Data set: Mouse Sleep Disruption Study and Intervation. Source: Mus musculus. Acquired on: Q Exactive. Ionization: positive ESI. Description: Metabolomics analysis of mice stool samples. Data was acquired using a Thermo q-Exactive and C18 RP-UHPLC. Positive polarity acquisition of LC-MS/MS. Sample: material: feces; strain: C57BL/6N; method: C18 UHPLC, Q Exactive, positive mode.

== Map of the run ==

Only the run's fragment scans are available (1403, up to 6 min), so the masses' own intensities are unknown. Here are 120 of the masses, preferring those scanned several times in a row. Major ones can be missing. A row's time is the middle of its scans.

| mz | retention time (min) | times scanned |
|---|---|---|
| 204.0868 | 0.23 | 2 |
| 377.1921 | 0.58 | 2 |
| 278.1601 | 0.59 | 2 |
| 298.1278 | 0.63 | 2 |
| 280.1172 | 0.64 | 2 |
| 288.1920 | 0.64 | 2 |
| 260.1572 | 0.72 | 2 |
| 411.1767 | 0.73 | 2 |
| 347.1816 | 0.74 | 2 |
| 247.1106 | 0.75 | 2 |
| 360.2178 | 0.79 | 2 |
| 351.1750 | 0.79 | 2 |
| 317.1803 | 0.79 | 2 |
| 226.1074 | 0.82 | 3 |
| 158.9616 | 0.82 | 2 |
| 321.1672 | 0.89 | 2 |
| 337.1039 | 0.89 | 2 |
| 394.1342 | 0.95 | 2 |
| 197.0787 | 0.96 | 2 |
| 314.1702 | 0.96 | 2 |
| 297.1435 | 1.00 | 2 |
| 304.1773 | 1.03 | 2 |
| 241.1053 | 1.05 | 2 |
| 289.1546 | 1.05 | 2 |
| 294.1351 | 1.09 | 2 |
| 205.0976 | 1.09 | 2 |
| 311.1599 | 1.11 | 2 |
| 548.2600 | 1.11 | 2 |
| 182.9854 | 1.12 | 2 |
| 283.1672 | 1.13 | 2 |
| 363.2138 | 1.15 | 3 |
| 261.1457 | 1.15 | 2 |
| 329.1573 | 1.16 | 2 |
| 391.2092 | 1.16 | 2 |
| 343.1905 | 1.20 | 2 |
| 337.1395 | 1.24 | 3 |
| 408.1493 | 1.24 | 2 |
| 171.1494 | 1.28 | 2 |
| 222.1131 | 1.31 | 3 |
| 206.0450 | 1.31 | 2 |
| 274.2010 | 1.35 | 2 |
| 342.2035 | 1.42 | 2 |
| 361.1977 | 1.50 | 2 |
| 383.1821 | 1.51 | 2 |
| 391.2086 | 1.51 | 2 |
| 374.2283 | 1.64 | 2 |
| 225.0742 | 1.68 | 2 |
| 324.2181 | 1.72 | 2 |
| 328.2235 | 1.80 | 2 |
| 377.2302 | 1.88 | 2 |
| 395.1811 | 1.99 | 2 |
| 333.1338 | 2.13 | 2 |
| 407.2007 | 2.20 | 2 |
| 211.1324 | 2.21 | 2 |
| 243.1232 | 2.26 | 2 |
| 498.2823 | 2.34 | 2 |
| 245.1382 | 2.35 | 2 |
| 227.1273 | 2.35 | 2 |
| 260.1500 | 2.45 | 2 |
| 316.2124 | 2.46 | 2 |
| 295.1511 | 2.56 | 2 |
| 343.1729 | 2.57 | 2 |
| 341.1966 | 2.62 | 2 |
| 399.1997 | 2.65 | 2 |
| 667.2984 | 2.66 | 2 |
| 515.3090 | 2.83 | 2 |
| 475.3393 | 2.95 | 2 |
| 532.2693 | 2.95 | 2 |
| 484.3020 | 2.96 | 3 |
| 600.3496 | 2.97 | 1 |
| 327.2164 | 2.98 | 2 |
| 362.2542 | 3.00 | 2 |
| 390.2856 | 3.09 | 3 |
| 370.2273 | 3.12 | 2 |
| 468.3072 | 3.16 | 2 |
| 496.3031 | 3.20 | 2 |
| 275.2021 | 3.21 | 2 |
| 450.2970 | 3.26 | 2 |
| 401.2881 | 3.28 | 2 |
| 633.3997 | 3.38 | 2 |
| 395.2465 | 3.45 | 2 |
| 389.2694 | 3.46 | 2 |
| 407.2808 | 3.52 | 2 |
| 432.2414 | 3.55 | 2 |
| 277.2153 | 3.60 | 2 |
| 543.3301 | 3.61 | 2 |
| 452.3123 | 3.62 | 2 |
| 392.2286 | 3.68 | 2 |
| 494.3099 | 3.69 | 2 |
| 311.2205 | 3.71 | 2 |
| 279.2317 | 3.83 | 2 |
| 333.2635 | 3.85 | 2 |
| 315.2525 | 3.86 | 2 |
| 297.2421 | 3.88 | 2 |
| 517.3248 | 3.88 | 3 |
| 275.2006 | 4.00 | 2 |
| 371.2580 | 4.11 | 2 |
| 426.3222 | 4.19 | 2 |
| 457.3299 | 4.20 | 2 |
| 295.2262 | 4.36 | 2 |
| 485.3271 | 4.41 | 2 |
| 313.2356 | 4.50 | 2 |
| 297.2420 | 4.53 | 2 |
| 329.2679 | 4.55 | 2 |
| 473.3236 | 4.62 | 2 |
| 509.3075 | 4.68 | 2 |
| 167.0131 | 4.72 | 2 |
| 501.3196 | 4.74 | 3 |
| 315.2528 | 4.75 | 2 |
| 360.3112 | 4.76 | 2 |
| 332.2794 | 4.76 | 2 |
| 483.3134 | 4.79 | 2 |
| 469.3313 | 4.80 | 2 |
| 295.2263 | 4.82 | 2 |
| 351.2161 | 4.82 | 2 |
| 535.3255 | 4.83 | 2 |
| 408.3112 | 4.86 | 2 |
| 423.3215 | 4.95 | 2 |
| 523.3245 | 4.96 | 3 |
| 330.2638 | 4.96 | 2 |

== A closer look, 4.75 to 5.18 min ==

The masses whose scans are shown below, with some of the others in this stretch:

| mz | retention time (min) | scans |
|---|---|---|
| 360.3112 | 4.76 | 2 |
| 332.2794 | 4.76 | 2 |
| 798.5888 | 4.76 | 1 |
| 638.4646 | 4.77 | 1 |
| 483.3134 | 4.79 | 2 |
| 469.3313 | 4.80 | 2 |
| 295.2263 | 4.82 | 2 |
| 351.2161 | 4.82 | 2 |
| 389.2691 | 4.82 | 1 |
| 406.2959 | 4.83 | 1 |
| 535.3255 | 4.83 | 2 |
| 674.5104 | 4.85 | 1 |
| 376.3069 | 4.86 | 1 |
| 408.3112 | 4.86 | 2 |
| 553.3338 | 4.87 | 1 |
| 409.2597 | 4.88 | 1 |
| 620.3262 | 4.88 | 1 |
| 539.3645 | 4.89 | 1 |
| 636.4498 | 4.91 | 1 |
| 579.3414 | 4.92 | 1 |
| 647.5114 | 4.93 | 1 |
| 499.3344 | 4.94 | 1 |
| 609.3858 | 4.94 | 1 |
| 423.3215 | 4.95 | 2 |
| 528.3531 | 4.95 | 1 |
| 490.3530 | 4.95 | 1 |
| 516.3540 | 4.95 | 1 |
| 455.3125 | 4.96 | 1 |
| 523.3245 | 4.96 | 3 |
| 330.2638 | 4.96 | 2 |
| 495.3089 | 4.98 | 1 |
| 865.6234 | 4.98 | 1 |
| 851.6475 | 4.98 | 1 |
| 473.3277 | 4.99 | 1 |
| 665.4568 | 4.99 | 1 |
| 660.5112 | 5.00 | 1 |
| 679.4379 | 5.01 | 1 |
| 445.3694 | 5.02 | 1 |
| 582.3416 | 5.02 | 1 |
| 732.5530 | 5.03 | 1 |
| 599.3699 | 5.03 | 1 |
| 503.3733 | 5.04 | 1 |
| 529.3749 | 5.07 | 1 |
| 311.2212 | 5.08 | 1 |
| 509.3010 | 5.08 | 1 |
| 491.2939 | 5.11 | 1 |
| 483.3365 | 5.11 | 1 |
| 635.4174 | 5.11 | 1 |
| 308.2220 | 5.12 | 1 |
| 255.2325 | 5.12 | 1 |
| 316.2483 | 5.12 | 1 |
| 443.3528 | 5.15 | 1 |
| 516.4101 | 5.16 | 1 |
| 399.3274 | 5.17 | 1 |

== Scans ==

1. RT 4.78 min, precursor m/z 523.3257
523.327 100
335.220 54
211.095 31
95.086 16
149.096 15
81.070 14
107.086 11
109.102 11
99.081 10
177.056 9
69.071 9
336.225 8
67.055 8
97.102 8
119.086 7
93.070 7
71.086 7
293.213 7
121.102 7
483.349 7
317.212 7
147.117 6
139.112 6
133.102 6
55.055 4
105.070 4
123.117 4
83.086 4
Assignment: Ion C27H48NaO8+, likely [M+Na]+ of C27H48O8; structure open. Confidence 0.73.
Peak formulas, by exact mass:
55.055 C4H7+
67.055 C5H7+
69.071 C5H9+
71.086 C5H11+
81.070 C6H9+
83.086 C6H11+
93.070 C7H9+
95.086 C7H11+
97.102 C7H13+
99.081 C6H11O+
105.070 C8H9+
107.086 C8H11+
109.102 C8H13+
119.086 C9H11+
123.117 C9H15+
139.112 C9H15O+
147.117 C11H15+
149.096 C10H13O+
211.095 C9H16NaO4+
293.213 C18H29O3+
335.220 C18H32NaO4+
523.327 precursor

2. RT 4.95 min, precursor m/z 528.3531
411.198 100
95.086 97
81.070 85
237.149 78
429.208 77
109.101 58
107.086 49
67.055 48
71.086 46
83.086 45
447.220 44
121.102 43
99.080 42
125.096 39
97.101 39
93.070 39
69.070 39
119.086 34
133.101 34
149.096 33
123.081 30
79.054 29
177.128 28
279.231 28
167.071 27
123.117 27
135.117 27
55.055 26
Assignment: Fragments with one fitting formula: 135.117 C10H15+, 123.117 C9H15+, 119.086 C9H11+, 109.101 C8H13+, 107.086 C8H11+, 97.101 C7H13+, 95.086 C7H11+, 93.070 C7H9+, 83.086 C6H11+, 81.070 C6H9+, 79.054 C6H7+, 71.086 C5H11+, 69.070 C5H9+, 67.055 C5H7+, 55.055 C4H7+.

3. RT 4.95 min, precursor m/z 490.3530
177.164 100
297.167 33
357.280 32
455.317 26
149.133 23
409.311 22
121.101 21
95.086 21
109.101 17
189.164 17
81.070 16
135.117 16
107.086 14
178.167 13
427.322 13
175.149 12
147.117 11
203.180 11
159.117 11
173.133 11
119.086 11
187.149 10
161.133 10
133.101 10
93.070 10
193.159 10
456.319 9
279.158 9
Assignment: Ion C29H48NO5+, likely [M+NH4]+ of C29H44O5; structure open. Confidence 0.88.
Peak formulas, by exact mass:
81.070 C6H9+
93.070 C7H9+
95.086 C7H11+
107.086 C8H11+
109.101 C8H13+
119.086 C9H11+
135.117 C10H15+
147.117 C11H15+
149.133 C11H17+
159.117 C12H15+
161.133 C12H17+
173.133 C13H17+
175.149 C13H19+
177.164 C13H21+
187.149 C14H19+
189.164 C14H21+
193.159 C13H21O+
203.180 C15H23+
279.158 C16H23O4+
357.280 C24H37O2+
409.311 C28H41O2+
427.322 C28H43O3+ (CH5NO2 lost)
455.317 C29H43O4+ (H2O + NH3 lost)

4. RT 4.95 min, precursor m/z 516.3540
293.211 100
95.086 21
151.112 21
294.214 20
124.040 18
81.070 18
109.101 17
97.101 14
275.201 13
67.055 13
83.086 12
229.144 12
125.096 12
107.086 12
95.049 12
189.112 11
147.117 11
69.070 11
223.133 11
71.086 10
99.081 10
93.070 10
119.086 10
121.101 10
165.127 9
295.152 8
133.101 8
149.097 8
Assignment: Ranked ion formulas (unconfirmed): C27H50NO8+, score 0.46. Fragments with one fitting formula: 149.097 C10H13O+, 147.117 C11H15+, 119.086 C9H11+, 109.101 C8H13+, 107.086 C8H11+, 97.101 C7H13+, 95.086 C7H11+, 93.070 C7H9+, 83.086 C6H11+, 81.070 C6H9+, 71.086 C5H11+, 69.070 C5H9+, 67.055 C5H7+.

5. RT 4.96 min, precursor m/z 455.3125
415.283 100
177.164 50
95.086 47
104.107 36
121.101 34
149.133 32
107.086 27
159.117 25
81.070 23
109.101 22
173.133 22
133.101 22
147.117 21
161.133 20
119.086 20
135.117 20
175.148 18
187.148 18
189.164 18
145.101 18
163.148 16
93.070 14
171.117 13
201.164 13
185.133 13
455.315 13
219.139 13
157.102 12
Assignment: Comes out with scan 3, and the two masses fit one molecule, C29H44O5, as [M+NH4]+ there and [M+H-H2O]+ here. The ion is then C29H43O4+.
Peak formulas, by exact mass:
81.070 C6H9+
93.070 C7H9+
95.086 C7H11+
107.086 C8H11+
109.101 C8H13+
119.086 C9H11+
135.117 C10H15+
145.101 C11H13+
147.117 C11H15+
149.133 C11H17+
157.102 C12H13+
159.117 C12H15+
161.133 C12H17+
163.148 C12H19+
171.117 C13H15+
173.133 C13H17+
175.148 C13H19+
177.164 C13H21+
185.133 C14H17+
187.148 C14H19+
189.164 C14H21+
201.164 C15H21+
219.139 C14H19O2+
415.283 C26H39O4+ (C3H4 lost)
455.315 precursor

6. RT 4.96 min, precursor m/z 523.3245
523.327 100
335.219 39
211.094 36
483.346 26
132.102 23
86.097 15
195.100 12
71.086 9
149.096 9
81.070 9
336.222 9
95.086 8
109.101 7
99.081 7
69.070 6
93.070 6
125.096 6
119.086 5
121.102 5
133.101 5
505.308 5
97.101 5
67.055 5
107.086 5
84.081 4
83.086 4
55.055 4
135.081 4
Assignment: Fragments with one fitting formula: 135.081 C9H11O+, 119.086 C9H11+, 109.101 C8H13+, 107.086 C8H11+, 97.101 C7H13+, 95.086 C7H11+, 93.070 C7H9+, 86.097 C5H12N+, 84.081 C5H10N+, 83.086 C6H11+, 81.070 C6H9+, 71.086 C5H11+, 69.070 C5H9+, 67.055 C5H7+, 55.055 C4H7+. Possible markers: 86.097 (leucine or isoleucine immonium).

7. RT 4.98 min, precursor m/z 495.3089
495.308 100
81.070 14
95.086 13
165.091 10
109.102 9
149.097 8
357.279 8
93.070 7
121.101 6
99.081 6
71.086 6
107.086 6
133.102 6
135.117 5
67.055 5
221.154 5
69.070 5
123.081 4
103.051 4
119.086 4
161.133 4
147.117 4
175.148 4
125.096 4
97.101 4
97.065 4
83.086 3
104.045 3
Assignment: Comes out with scan 3, and together they fit one molecule, C29H44O5, as [M+NH4]+ there and [M+Na]+ here. The ion is then C29H44NaO5+.
Peak formulas, by exact mass:
67.055 C5H7+
69.070 C5H9+
71.086 C5H11+
81.070 C6H9+
83.086 C6H11+
93.070 C7H9+
95.086 C7H11+
97.065 C6H9O+
97.101 C7H13+
99.081 C6H11O+
107.086 C8H11+
109.102 C8H13+
119.086 C9H11+
123.081 C8H11O+
125.096 C8H13O+
135.117 C10H15+
147.117 C11H15+
149.097 C10H13O+
161.133 C12H17+
165.091 C10H13O2+
175.148 C13H19+
221.154 C14H21O2+
495.308 precursor

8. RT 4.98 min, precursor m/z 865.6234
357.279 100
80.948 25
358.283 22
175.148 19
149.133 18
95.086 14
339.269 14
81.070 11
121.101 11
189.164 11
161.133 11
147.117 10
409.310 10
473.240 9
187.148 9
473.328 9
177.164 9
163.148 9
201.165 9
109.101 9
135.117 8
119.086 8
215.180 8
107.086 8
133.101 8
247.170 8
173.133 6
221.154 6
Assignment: Fragments with one fitting formula: 173.133 C13H17+, 163.148 C12H19+, 161.133 C12H17+, 149.133 C11H17+, 147.117 C11H15+, 135.117 C10H15+, 119.086 C9H11+, 109.101 C8H13+, 107.086 C8H11+, 95.086 C7H11+, 81.070 C6H9+.

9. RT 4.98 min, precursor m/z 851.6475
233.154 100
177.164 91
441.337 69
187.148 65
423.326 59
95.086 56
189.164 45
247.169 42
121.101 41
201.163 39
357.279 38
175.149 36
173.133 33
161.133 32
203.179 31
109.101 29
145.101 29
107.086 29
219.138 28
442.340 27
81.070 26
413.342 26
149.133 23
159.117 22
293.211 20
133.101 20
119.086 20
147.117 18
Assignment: Fragments with one fitting formula: 173.133 C13H17+, 161.133 C12H17+, 159.117 C12H15+, 149.133 C11H17+, 147.117 C11H15+, 145.101 C11H13+, 119.086 C9H11+, 109.101 C8H13+, 107.086 C8H11+, 95.086 C7H11+, 81.070 C6H9+.

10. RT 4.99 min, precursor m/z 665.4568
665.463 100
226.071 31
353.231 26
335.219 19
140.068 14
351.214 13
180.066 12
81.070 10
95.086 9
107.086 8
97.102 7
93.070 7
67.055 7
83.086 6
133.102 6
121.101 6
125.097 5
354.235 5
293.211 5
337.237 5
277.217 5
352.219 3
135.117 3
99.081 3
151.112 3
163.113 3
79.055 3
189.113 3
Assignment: Ion C36H66NaO9+, likely [M+Na]+ of C36H66O9; structure open. A better scan would help confirm this. Confidence 0.71.
Peak formulas, by exact mass:
67.055 C5H7+
79.055 C6H7+
81.070 C6H9+
83.086 C6H11+
93.070 C7H9+
95.086 C7H11+
97.102 C7H13+
99.081 C6H11O+
107.086 C8H11+
125.097 C8H13O+
135.117 C10H15+
151.112 C10H15O+
163.113 C11H15O+
189.113 C9H17O4+
277.217 C18H29O2+
293.211 C18H29O3+
335.219 C18H32NaO4+
351.214 C18H32NaO5+
665.463 precursor

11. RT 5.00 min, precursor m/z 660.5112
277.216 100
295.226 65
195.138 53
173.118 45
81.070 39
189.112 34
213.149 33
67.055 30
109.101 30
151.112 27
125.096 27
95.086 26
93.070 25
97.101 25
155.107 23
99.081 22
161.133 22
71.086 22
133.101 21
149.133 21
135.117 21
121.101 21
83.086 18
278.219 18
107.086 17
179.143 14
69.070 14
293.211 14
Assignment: Ranked ion formulas (unconfirmed): C40H71NO4P+, score 0.15. Fragments with one fitting formula: 161.133 C12H17+, 149.133 C11H17+, 135.117 C10H15+, 109.101 C8H13+, 107.086 C8H11+, 97.101 C7H13+, 95.086 C7H11+, 93.070 C7H9+, 83.086 C6H11+, 81.070 C6H9+, 71.086 C5H11+, 69.070 C5H9+, 67.055 C5H7+.

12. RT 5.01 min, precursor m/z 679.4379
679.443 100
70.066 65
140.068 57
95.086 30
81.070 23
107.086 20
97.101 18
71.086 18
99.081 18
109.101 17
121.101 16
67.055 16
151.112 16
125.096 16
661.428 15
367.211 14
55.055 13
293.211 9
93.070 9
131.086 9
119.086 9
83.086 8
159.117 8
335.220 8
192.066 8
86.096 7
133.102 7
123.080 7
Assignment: Neutral losses: H2O to 661.428. Fragments with one fitting formula: 159.117 C12H15+, 131.086 C10H11+, 119.086 C9H11+, 109.101 C8H13+, 107.086 C8H11+, 97.101 C7H13+, 95.086 C7H11+, 93.070 C7H9+, 86.096 C5H12N+, 83.086 C6H11+, 81.070 C6H9+, 71.086 C5H11+, 70.066 C4H8N+, 67.055 C5H7+, 55.055 C4H7+. Possible markers: 70.066 (proline immonium).

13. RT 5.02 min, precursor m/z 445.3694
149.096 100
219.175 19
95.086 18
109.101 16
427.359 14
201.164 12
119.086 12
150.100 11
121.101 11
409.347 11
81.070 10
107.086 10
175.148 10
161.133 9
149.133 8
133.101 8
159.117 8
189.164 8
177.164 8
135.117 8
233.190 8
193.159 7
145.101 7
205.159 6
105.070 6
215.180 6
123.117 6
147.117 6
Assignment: The ion is C29H49O3+. Another ion of the same compound would help confirm this. Confidence 0.96.
Peak formulas, by exact mass:
81.070 C6H9+
95.086 C7H11+
105.070 C8H9+
107.086 C8H11+
109.101 C8H13+
119.086 C9H11+
123.117 C9H15+
135.117 C10H15+
145.101 C11H13+
147.117 C11H15+
149.096 C10H13O+
149.133 C11H17+
159.117 C12H15+
161.133 C12H17+
175.148 C13H19+
177.164 C13H21+
189.164 C14H21+
193.159 C13H21O+
201.164 C15H21+
205.159 C14H21O+
215.180 C16H23+
219.175 C15H23O+
233.190 C16H25O+
409.347 C29H45O+ (2 H2O lost)
427.359 C29H47O2+ (H2O lost)

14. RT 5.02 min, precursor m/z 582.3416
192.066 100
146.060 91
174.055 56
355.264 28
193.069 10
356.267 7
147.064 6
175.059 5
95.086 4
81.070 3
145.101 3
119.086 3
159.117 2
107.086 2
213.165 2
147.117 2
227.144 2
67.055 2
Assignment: Ion C34H48NO7+, likely [M+H]+ of C34H47NO7; structure open. Confidence 0.90. Likely class: Steroids and steroid derivatives. A better scan would help confirm this.
Peak formulas, by exact mass:
95.086 C7H11+
146.060 C9H8NO+
174.055 C10H8NO2+
192.066 C10H10NO3+
355.264 C24H35O2+
Candidates for C34H47NO7 [M+H]+, with the chance of each:
CC(CCC(=O)O)C1CCC2C3C(O)CC4CC(OC(=O)CC5C(=O)Nc6ccccc65)CCC4(C)C3CC(O)C12C (in silico) 0.13
other 0.87

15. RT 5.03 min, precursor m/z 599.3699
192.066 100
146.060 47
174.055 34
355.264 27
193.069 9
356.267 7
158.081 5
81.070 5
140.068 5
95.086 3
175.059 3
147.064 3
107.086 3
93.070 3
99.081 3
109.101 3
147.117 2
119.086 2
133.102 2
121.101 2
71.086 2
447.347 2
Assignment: Comes out with scan 14, and together they fit one molecule, C34H47NO7, as [M+H]+ there and [M+NH4]+ here. The ion is then C34H51N2O7+.
Peak formulas, by exact mass:
81.070 C6H9+
146.060 C9H8NO+
158.081 C7H12NO3+
174.055 C10H8NO2+
192.066 C10H10NO3+
355.264 C24H35O2+
Candidates for C34H47NO7 [M+NH4]+, with the chance of each:
CC(CCC(=O)O)C1CCC2C3C(O)CC4CC(OC(=O)CC5C(=O)Nc6ccccc65)CCC4(C)C3CC(O)C12C (in silico) 0.17
other 0.83

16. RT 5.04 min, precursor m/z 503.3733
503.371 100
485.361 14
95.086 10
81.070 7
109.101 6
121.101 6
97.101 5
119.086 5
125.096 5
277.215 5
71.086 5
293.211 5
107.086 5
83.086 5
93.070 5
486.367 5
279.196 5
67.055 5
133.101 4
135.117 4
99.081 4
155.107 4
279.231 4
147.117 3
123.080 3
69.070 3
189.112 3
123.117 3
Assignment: The ion is C29H52NaO5+. Confidence 0.93.
Peak formulas, by exact mass:
67.055 C5H7+
69.070 C5H9+
71.086 C5H11+
81.070 C6H9+
83.086 C6H11+
93.070 C7H9+
95.086 C7H11+
97.101 C7H13+
99.081 C6H11O+
107.086 C8H11+
109.101 C8H13+
119.086 C9H11+
123.080 C8H11O+
123.117 C9H15+
125.096 C8H13O+
135.117 C10H15+
147.117 C11H15+
155.107 C9H15O2+
189.112 C9H17O4+
279.196 C17H27O3+
485.361 C29H50NaO4+ (H2O lost)
503.371 precursor

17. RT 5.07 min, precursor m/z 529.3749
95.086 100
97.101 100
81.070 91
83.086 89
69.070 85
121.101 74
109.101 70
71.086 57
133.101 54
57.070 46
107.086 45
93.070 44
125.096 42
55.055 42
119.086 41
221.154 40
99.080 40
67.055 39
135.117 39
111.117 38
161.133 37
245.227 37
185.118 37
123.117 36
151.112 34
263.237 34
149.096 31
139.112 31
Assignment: Ranked ion formulas (unconfirmed): C29H53O8+, score 0.47. Fragments with one fitting formula: 161.133 C12H17+, 135.117 C10H15+, 123.117 C9H15+, 119.086 C9H11+, 111.117 C8H15+, 109.101 C8H13+, 107.086 C8H11+, 97.101 C7H13+, 95.086 C7H11+, 93.070 C7H9+, 83.086 C6H11+, 81.070 C6H9+, 71.086 C5H11+, 69.070 C5H9+, 67.055 C5H7+, 57.070 C4H9+, 55.055 C4H7+.

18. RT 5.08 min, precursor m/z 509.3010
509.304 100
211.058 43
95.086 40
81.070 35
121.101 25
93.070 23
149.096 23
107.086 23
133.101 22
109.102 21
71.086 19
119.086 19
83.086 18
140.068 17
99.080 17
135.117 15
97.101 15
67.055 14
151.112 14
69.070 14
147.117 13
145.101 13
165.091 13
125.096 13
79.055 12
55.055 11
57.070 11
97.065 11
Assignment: Tentative composition C30H46KO4+. Confidence 0.66.
Peak formulas, by exact mass:
55.055 C4H7+
57.070 C4H9+
67.055 C5H7+
69.070 C5H9+
71.086 C5H11+
79.055 C6H7+
81.070 C6H9+
83.086 C6H11+
93.070 C7H9+
95.086 C7H11+
97.065 C6H9O+
97.101 C7H13+
99.080 C6H11O+
107.086 C8H11+
109.102 C8H13+
119.086 C9H11+
125.096 C8H13O+
135.117 C10H15+
145.101 C11H13+
147.117 C11H15+
149.096 C10H13O+
151.112 C10H15O+
165.091 C10H13O2+
509.304 precursor

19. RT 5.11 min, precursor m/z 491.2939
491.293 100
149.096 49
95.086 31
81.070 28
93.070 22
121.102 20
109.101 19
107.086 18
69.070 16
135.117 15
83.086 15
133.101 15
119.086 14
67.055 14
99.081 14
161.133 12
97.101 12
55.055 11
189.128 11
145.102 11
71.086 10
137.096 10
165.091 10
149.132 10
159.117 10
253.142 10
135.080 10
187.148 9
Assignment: Ranked ion formulas (unconfirmed): C27H43N2O4S+, score 0.27; C35H39O2+, score 0.15. Fragments with one fitting formula: 161.133 C12H17+, 159.117 C12H15+, 149.132 C11H17+, 145.102 C11H13+, 135.117 C10H15+, 119.086 C9H11+, 109.101 C8H13+, 107.086 C8H11+, 97.101 C7H13+, 95.086 C7H11+, 93.070 C7H9+, 83.086 C6H11+, 81.070 C6H9+, 71.086 C5H11+, 69.070 C5H9+, 67.055 C5H7+, 55.055 C4H7+.

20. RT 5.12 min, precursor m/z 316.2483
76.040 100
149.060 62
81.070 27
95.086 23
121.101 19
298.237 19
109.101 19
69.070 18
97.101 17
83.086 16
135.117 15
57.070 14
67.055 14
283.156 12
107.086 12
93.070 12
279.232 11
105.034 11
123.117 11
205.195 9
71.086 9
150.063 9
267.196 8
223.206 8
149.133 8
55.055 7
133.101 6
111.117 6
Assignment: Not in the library, but it fragments like 3-hydroxyhexadecanoyl glycine (CCCCCCCCCCCCCC(O)CC(=O)NCC(=O)O) offset by -14.0157 = -CH2. So [M+H]+ of C17H33NO4. The formula is firmer than the structure.
Peak formulas, by exact mass:
55.055 C4H7+
57.070 C4H9+
67.055 C5H7+
69.070 C5H9+
71.086 C5H11+
76.040 C2H6NO2+
81.070 C6H9+
83.086 C6H11+
93.070 C7H9+
95.086 C7H11+
97.101 C7H13+
107.086 C8H11+
109.101 C8H13+
111.117 C8H15+
123.117 C9H15+
135.117 C10H15+
149.133 C11H17+
205.195 C15H25+
223.206 C15H27O+ (C2H7NO3 lost)
298.237 C17H32NO3+ (H2O lost)

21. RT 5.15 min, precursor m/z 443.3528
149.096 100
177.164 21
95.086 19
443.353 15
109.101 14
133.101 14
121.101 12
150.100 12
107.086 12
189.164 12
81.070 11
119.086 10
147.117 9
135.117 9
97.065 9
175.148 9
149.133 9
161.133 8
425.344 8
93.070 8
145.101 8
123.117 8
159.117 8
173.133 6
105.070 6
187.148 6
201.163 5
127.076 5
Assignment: Ion C29H47O3+, likely [M+H]+ of C29H46O3; structure open. Confidence 0.80.
Peak formulas, by exact mass:
81.070 C6H9+
93.070 C7H9+
95.086 C7H11+
97.065 C6H9O+
105.070 C8H9+
107.086 C8H11+
109.101 C8H13+
119.086 C9H11+
123.117 C9H15+
127.076 C7H11O2+
135.117 C10H15+
145.101 C11H13+
147.117 C11H15+
149.096 C10H13O+
149.133 C11H17+
159.117 C12H15+
161.133 C12H17+
173.133 C13H17+
175.148 C13H19+
177.164 C13H21+
187.148 C14H19+
189.164 C14H21+
201.163 C15H21+
425.344 C29H45O2+ (H2O lost)
443.353 precursor

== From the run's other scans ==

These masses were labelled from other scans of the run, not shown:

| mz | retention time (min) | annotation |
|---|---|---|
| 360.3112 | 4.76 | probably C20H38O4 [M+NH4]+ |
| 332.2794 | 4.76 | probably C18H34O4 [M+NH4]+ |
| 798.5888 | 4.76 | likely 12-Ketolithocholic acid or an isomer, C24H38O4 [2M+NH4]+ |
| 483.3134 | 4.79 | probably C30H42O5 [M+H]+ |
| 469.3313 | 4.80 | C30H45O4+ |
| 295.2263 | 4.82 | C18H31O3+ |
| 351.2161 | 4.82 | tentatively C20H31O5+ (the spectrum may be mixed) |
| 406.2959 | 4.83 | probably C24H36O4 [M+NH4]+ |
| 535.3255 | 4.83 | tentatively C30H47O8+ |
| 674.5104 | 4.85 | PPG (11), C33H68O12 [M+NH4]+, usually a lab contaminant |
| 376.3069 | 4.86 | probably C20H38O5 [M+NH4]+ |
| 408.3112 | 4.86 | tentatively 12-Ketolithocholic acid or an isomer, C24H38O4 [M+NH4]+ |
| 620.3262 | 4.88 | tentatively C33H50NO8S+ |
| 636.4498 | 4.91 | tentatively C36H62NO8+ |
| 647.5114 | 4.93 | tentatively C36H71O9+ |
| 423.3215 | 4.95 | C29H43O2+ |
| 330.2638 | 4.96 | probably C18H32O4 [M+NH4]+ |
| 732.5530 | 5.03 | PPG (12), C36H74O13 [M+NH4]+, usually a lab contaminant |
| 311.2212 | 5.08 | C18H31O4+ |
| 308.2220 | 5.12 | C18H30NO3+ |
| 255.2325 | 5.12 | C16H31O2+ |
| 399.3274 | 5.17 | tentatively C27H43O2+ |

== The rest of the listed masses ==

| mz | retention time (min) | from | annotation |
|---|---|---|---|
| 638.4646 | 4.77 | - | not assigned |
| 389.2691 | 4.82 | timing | probably [M+H]+ of the molecule that gives 406.2959 (C24H36O4) |
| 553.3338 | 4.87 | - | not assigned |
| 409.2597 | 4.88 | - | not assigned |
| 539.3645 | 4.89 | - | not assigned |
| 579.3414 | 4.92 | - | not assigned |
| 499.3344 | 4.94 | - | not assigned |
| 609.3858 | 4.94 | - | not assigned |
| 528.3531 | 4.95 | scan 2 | not assigned |
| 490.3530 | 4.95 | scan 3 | probably C29H44O5 [M+NH4]+ |
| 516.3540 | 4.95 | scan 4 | not assigned |
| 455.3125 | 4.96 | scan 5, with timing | probably [M+H-H2O]+ of the molecule that gives 490.3530 (C29H44O5) |
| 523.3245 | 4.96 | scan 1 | probably C27H48O8 [M+Na]+ |
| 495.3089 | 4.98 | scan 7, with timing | probably [M+Na]+ of the molecule that gives 490.3530 (C29H44O5) |
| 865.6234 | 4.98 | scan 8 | not assigned |
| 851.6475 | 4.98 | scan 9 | not assigned |
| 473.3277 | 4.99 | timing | probably [M+H]+ of the molecule that gives 490.3530 (C29H44O5) |
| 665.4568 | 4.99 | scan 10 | probably C36H66O9 [M+Na]+ |
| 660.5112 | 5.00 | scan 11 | not assigned |
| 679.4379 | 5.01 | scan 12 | not assigned |
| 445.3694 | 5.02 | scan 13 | probably C29H49O3+ |
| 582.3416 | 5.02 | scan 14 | probably C34H47NO7 [M+H]+ |
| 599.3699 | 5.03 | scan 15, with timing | probably [M+NH4]+ of the molecule that gives 582.3416 (C34H47NO7) |
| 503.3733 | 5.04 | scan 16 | C29H52NaO5+ |
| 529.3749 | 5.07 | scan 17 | not assigned |
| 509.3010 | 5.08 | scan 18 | tentatively C30H46KO4+ |
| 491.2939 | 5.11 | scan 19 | not assigned |
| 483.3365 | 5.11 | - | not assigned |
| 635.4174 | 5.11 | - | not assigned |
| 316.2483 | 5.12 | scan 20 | probably C17H33NO4 [M+H]+ |
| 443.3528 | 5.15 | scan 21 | probably C29H46O3 [M+H]+ |
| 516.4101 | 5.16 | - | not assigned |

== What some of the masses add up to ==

- At 4.83 min, 2 masses probably come from one molecule, C24H36O4: 406.2959 [M+NH4]+ and 389.2691 [M+H]+.
- At 4.95 min, 4 masses probably come from one molecule, C29H44O5: 490.3530 [M+NH4]+, 473.3277 [M+H]+, 495.3089 [M+Na]+ and 455.3125 [M+H-H2O]+.
- At 5.02 min, 2 masses probably come from one molecule, C34H47NO7: 582.3416 [M+H]+ and 599.3699 [M+NH4]+.